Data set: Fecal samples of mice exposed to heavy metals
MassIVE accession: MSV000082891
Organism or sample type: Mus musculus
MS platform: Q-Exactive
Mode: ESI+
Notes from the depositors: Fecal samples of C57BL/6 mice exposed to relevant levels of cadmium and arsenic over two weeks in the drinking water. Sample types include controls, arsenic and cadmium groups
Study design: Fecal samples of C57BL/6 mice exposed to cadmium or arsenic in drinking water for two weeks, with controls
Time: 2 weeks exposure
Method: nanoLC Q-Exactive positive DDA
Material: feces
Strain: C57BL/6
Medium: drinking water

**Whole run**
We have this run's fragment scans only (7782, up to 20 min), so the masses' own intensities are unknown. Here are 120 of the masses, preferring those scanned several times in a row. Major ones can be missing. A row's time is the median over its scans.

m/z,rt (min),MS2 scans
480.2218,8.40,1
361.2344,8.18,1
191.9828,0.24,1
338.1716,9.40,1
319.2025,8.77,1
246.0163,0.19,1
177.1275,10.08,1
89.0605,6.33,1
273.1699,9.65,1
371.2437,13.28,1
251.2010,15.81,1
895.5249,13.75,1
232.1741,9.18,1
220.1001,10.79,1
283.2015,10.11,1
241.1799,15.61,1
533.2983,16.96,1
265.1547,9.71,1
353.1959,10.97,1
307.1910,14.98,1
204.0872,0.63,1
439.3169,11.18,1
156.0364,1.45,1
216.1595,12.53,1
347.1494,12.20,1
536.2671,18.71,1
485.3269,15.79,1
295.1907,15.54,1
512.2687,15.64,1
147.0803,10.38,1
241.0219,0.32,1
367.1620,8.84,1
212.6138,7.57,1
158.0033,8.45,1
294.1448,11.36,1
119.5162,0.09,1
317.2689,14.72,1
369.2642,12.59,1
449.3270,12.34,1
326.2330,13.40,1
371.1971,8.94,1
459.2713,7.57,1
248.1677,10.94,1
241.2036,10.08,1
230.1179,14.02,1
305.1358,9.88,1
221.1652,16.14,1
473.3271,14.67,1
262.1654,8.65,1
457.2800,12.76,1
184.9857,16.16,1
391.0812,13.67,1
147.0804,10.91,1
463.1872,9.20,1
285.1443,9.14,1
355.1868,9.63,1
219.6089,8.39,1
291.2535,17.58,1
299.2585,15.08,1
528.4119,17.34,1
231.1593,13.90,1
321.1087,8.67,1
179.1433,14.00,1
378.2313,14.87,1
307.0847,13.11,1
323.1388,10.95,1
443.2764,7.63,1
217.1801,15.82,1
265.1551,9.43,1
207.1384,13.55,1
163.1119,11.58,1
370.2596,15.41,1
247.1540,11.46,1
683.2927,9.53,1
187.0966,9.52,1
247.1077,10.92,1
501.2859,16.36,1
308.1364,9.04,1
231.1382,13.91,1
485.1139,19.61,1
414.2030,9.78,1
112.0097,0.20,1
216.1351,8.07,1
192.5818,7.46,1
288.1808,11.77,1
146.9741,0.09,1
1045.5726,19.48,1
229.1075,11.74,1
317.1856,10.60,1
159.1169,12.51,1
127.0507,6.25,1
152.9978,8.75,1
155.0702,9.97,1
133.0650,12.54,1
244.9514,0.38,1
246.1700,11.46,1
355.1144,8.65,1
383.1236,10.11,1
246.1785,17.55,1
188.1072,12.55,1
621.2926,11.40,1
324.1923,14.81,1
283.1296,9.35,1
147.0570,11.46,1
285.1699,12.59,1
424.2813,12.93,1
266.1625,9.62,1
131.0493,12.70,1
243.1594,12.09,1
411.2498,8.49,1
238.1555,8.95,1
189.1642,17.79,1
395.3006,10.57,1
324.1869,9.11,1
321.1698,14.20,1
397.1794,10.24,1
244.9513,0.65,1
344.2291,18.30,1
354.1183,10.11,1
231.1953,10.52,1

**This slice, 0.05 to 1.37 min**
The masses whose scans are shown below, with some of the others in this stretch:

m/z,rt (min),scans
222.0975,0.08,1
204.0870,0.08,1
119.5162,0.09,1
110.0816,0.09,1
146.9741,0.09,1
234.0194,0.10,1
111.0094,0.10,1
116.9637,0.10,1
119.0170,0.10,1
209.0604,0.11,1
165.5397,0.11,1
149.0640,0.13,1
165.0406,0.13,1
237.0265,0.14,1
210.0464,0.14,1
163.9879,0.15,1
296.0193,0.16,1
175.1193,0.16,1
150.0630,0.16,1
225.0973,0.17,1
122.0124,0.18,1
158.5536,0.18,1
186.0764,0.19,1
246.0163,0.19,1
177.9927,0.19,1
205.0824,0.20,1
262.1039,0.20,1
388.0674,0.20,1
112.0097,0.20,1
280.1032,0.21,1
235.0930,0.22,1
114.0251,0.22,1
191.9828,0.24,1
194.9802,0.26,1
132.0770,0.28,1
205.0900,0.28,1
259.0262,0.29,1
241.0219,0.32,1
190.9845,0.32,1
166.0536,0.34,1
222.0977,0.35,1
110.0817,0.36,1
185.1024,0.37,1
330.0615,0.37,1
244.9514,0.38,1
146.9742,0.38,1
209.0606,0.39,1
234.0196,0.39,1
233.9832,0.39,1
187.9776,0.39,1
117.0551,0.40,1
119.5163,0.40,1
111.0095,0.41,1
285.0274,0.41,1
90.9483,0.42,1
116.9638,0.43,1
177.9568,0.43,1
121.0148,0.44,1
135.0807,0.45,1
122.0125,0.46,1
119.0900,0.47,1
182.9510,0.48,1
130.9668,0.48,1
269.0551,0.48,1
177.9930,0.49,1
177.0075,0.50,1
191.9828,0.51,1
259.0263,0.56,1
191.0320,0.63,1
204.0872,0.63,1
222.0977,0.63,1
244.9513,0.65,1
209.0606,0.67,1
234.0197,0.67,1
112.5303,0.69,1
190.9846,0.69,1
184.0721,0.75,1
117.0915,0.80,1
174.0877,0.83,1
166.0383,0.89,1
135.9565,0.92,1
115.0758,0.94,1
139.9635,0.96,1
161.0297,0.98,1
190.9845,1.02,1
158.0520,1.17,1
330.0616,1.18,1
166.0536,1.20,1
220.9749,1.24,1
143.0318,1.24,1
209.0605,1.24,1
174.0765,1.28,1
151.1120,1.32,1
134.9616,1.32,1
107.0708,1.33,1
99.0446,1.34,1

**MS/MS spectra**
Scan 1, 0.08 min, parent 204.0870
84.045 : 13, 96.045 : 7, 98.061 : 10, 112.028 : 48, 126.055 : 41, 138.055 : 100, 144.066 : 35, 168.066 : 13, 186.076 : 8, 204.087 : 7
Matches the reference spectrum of N-acetylglucosamine. Formula C8H15NO6, ion [M+H-H2O]+, structure CC(=O)NC1C(O)OC(CO)C(O)C1O. The isomer N-Acetyl-D-Mannosamine (CC(O)=NC(C=O)C(O)C(O)C(O)CO) fits about as well. Belongs to Organic oxygen compounds / Organooxygen compounds.
Fragment ions: 204.087 = C8H14NO5+ precursor; 186.076 = C8H12NO4+; 168.066 = C8H10NO3+; 144.066 = C6H10NO3+; 138.055 = C7H8NO2+; 126.055 = C6H8NO2+; 98.061 = C5H8NO+; 96.045 = C5H6NO+; 84.045 = C4H6NO+

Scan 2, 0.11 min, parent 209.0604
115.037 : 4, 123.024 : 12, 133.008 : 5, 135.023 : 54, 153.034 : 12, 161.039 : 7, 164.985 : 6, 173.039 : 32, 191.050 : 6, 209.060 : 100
The ion is best explained as C14H9O2+.

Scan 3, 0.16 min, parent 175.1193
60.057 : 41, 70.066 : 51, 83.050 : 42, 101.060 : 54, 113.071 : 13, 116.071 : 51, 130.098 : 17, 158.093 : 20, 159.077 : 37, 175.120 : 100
Likely formula C6H14N4O2 ([M+H]+, ion C6H15N4O2+).
Possible structures for C6H14N4O2 [M+H]+ (probability): 17% Arginine, NC(N)=NCCCC(N)C(=O)O; 83% other
Fragment ions: 175.120 = C6H15N4O2+ precursor; 158.093 = C6H12N3O2+; 130.098 = C5H12N3O+; 116.071 = C5H10NO2+; 113.071 = C5H9N2O+; 70.066 = C4H8N+

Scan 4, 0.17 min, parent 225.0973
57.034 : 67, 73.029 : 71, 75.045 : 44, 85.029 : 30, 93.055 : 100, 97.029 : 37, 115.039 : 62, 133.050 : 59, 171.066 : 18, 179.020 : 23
Likely formula C8H16O7 ([M+H]+, ion C8H17O7+). Likely class: Glycerolipids.
Possible structures for C8H16O7 [M+H]+ (probability): 20% 2-(2,3-dihydroxypropoxy)-5-(hydroxymethyl)oxolane-3,4-diol, OCC(O)COC1OC(CO)C(O)C1O; 10% 2-(2,3-dihydroxypropoxy)oxane-3,4,5-triol, OCC(O)COC1OCC(O)C(O)C1O; 5% 2-(1,3-dihydroxypropan-2-yloxy)oxane-3,4,5-triol, OCC(CO)OC1OCC(O)C(O)C1O; 65% other
Fragment ions: 171.066 = C8H11O4+; 133.050 = C5H9O4+; 115.039 = C5H7O3+; 97.029 = C5H5O2+; 93.055 = C3H9O3+; 85.029 = C4H5O2+; 75.045 = C3H7O2+; 73.029 = C3H5O2+; 57.034 = C3H5O+

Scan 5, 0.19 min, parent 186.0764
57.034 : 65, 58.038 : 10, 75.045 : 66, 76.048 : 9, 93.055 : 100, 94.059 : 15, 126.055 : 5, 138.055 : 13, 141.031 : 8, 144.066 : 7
Ion formula probably C8H12NO4+.
Fragment ions: 144.066 = C6H10NO3+; 138.055 = C7H8NO2+; 126.055 = C6H8NO2+; 93.055 = C3H9O3+; 75.045 = C3H7O2+; 57.034 = C3H5O+

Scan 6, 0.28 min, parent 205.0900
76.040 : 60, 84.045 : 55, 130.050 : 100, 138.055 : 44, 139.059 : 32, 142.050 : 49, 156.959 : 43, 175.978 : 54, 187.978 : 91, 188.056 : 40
Tentatively N-acetylglucosamine, CC(=O)NC1C(O)OC(CO)C(O)C1O or a related isomer (C8H15NO6, [M+H-H2O]+). What was isolated is the M+1 isotope of that ion.

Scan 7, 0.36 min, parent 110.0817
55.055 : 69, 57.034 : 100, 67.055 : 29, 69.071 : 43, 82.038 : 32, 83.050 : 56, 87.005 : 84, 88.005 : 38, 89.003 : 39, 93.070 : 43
Tentatively Glycerol, OCC(O)CO (C3H8O3, [M+NH4]+). Much of the strong signal is not assigned to this ion.

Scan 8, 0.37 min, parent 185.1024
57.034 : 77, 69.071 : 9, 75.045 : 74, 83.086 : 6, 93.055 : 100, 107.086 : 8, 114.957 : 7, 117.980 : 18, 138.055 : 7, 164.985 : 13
Comes out with scan 7, and together they fit one molecule, C3H8O3, as [M+NH4]+ there and [2M+H]+ here. So this ion is probably C6H17O6+.
Fragment ions: 93.055 = C3H9O3+; 75.045 = C3H7O2+; 69.071 = C5H9+; 57.034 = C3H5O+

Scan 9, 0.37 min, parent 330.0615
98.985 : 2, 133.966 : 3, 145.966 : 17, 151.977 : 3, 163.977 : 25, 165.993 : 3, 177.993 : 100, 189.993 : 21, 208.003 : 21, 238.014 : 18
Probably not a sample metabolite as such: iron adduct ion, FeC9H22O9+.

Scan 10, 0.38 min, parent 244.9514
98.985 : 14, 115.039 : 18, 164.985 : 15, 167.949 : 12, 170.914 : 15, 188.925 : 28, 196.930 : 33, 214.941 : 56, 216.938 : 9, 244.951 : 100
Neutral losses: CH2O to 214.941, HPO3 to 164.985. No formula scored well. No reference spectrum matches.

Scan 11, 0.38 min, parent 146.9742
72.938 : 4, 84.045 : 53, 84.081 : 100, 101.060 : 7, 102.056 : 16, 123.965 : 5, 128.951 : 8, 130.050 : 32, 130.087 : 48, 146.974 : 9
No formula scored well. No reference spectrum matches.

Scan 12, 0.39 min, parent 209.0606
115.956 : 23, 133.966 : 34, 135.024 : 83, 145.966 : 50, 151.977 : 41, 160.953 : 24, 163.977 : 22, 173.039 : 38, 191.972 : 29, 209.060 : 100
Neutral losses: 2 H2O to 173.039. No formula scored well. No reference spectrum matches.

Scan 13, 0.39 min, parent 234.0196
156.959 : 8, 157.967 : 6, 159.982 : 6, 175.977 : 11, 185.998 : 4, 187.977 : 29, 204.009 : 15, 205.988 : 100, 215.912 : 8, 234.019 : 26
Likely inorganic or metal-containing ion.

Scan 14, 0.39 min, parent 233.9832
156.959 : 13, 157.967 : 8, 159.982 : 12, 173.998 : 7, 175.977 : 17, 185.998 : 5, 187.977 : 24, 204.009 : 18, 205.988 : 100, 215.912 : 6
Likely inorganic or metal-containing ion.

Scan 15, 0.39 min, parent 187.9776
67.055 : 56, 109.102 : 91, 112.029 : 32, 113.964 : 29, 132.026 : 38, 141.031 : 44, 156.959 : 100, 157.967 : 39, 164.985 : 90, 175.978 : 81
Neutral losses: CH2O to 157.967. No formula scored well. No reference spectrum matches.

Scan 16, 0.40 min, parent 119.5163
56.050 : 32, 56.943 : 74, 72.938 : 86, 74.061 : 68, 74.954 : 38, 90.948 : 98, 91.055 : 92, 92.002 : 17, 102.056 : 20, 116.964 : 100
No formula scored well. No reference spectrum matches.

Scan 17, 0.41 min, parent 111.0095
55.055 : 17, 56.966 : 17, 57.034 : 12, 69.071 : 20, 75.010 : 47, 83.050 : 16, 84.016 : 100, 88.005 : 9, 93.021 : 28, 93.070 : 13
No formula scored well. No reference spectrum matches.

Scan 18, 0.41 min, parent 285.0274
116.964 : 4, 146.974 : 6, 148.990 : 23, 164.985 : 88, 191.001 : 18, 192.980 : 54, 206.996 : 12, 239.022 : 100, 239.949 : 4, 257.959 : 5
Probably not a sample metabolite as such: iron adduct ion, FeC7H17O8+.

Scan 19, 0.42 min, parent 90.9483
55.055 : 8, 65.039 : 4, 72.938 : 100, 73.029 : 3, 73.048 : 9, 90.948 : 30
Neutral losses: H2O to 72.938. No formula scored well. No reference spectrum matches.

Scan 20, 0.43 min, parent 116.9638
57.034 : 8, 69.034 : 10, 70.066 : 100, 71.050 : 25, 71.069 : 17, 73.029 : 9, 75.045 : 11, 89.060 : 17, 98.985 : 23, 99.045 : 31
No formula scored well. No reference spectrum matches.

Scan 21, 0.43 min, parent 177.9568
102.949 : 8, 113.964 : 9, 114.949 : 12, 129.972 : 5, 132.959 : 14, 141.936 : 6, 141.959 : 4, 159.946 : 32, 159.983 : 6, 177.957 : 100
Likely inorganic or metal-containing ion.

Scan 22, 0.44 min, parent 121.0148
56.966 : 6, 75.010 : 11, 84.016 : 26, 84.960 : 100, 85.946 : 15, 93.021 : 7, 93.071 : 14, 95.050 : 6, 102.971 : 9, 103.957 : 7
Neutral losses: CH2O2 to 75.010. No formula scored well. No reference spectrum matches.

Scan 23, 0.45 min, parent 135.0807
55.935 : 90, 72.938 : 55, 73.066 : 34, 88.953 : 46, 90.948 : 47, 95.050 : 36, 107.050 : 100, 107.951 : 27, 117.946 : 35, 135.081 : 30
Ion formula C9H11O+; adduct and structure open. A better scan would help confirm this. Much of the strong signal is not assigned to this ion.

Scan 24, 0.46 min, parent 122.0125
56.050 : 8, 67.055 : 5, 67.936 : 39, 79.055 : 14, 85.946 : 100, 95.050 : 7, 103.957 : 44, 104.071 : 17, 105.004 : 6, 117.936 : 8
No formula scored well. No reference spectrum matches.

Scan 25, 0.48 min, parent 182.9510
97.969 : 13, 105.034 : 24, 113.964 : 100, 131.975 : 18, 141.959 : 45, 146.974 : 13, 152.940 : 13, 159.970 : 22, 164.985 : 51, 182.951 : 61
Probably not a sample metabolite as such: iron adduct ion, FeC3H8O3Cl+.

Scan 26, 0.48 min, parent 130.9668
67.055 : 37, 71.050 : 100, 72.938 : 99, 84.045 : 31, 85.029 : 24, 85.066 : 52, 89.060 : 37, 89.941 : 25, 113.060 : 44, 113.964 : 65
No formula scored well. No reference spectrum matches.

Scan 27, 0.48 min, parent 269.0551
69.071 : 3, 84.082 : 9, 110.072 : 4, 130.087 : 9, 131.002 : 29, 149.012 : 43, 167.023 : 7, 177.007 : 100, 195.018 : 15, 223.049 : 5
Likely metal adduct ion.

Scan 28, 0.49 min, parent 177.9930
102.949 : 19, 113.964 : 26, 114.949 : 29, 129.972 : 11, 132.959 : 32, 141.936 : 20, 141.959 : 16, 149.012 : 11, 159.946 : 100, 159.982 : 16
Likely inorganic or metal-containing ion.

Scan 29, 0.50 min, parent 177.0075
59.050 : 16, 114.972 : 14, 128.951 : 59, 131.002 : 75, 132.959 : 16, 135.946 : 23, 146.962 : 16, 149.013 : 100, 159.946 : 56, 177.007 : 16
Likely inorganic or metal-containing ion.

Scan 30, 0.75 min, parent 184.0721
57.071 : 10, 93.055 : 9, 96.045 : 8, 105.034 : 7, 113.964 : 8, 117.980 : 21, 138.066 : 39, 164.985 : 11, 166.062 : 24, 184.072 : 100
Likely formula C7H9N3O3 ([M+H]+, ion C7H10N3O3+).

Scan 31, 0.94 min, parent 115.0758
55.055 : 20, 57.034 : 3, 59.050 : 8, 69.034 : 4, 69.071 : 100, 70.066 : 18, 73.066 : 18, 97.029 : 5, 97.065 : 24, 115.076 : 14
Neutral losses: H2O to 97.065, C2H2O to 73.066, CH2O2 to 69.071, C2H4O2 to 55.055. Low-mass fragments fit 97.065 C6H9O+, 73.066 C4H9O+, 70.066 C4H8N+, 69.071 C5H9+, 59.050 C3H7O+, 55.055 C4H7+. No formula scored well. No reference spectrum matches.

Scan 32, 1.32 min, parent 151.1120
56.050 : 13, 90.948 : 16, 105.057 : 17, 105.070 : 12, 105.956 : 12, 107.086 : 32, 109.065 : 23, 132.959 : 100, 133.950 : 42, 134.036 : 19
Ion formula probably C10H15O+. Much of the strong signal is not assigned to this ion.

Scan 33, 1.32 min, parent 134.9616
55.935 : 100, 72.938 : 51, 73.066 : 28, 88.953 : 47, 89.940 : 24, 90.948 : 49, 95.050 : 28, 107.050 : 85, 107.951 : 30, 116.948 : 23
Probably not a sample metabolite as such: iron adduct ion, FeCH5NO3+.

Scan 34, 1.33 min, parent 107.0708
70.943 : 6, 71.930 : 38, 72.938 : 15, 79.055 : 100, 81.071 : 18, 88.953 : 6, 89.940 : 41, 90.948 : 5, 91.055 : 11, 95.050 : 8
Ion formula probably C4H11O3+. Another ion of the same compound would help confirm this. Much of the strong signal is not assigned to this ion.

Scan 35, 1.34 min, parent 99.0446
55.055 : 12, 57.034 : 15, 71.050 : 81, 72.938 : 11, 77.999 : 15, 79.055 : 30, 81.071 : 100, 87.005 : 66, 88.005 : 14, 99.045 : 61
Ion formula probably C5H7O2+.

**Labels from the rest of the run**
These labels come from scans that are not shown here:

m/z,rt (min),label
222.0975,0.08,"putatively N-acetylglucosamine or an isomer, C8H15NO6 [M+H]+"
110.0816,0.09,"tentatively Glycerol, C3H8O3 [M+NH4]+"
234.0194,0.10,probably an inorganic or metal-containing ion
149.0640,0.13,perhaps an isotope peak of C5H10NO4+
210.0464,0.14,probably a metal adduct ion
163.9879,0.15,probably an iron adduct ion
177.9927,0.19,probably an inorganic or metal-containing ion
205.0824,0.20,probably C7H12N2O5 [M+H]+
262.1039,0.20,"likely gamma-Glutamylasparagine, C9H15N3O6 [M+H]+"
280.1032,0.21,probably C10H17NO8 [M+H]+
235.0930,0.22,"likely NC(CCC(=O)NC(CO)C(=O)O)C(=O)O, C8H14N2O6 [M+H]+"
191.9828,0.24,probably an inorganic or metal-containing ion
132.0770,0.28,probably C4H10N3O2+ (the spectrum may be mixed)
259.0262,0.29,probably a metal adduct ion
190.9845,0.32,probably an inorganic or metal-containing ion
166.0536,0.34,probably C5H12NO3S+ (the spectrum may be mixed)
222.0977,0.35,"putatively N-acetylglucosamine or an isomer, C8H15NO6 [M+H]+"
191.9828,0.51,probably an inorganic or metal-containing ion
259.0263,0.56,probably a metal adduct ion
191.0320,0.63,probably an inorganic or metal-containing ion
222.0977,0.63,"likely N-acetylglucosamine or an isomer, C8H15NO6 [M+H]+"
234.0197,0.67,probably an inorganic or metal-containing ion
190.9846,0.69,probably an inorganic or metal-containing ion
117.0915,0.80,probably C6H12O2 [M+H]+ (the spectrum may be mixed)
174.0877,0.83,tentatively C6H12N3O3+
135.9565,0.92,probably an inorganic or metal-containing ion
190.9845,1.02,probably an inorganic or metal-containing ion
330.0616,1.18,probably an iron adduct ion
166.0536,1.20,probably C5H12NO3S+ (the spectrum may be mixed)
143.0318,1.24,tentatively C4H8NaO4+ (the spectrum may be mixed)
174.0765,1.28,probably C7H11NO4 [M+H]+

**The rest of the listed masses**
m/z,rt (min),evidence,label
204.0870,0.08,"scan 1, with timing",probably [M+H-H2O]+ of the molecule that gives 222.0975 (putatively N-acetylglucosamine or an isomer)
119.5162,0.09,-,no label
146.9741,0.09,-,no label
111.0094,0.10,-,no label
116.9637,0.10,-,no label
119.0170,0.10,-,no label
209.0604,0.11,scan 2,C14H9O2+
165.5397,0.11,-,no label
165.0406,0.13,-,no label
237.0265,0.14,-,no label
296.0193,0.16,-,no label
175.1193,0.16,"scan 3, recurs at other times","probably C6H14N4O2 [M+H]+ (perhaps background, or a peak's tail)"
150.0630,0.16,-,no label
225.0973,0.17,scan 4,probably C8H16O7 [M+H]+
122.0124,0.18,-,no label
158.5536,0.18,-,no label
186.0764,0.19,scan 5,tentatively C8H12NO4+
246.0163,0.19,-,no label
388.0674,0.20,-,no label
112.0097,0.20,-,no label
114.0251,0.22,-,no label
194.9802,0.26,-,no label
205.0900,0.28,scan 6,perhaps an isotope peak of C8H14NO5+
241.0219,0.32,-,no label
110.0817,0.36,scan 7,"tentatively Glycerol, C3H8O3 [M+NH4]+ (the spectrum may be mixed)"
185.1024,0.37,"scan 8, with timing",probably [2M+H]+ of the molecule that gives 110.0817 (tentatively Glycerol)
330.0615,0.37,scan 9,probably an iron adduct ion
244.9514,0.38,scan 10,no label
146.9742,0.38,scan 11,no label
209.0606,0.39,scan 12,no label
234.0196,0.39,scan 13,probably an inorganic or metal-containing ion
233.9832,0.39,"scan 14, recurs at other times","probably an inorganic or metal-containing ion (perhaps background, or a peak's tail)"
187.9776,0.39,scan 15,no label
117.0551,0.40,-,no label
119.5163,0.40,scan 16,no label
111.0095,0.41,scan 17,no label
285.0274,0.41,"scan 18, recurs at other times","probably an iron adduct ion (perhaps background, or a peak's tail)"
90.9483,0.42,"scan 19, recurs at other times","no label (perhaps background, or a peak's tail)"
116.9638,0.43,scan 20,no label
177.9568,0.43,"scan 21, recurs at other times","probably an inorganic or metal-containing ion (perhaps background, or a peak's tail)"
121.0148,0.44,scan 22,no label
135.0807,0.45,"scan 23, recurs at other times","probably C9H11O+ (the spectrum may be mixed) (perhaps background, or a peak's tail)"
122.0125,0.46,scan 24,no label
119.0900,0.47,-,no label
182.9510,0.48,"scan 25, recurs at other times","probably an iron adduct ion (perhaps background, or a peak's tail)"
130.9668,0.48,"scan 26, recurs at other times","no label (perhaps background, or a peak's tail)"
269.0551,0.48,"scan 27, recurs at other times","probably a metal adduct ion (perhaps background, or a peak's tail)"
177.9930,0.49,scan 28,probably an inorganic or metal-containing ion
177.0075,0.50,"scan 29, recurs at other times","probably an inorganic or metal-containing ion (perhaps background, or a peak's tail)"
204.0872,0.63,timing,probably [M+H-H2O]+ of the molecule that gives 222.0977 (likely N-acetylglucosamine or an isomer)
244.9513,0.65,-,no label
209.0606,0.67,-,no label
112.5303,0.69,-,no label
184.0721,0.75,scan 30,probably C7H9N3O3 [M+H]+
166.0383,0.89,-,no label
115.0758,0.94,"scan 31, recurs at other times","no label (perhaps background, or a peak's tail)"
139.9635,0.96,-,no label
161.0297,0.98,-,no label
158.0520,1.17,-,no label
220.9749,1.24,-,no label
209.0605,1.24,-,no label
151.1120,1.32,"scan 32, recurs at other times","tentatively C10H15O+ (the spectrum may be mixed) (perhaps background, or a peak's tail)"
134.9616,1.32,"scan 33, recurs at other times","probably an iron adduct ion (perhaps background, or a peak's tail)"
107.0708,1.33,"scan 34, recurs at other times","tentatively C4H11O3+ (the spectrum may be mixed) (perhaps background, or a peak's tail)"
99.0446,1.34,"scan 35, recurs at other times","tentatively C5H7O2+ (perhaps background, or a peak's tail)"

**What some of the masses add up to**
- At 0.08 min, 2 masses probably come from one molecule, putatively N-acetylglucosamine or an isomer (C8H15NO6): 222.0975 [M+H]+ and 204.0870 [M+H-H2O]+.
- At 0.36 min, 2 masses probably come from one molecule, tentatively Glycerol (C3H8O3): 110.0817 [M+NH4]+ and 185.1024 [2M+H]+.
- At 0.63 min, 2 masses probably come from one molecule, likely N-acetylglucosamine or an isomer (C8H15NO6): 222.0977 [M+H]+ and 204.0872 [M+H-H2O]+.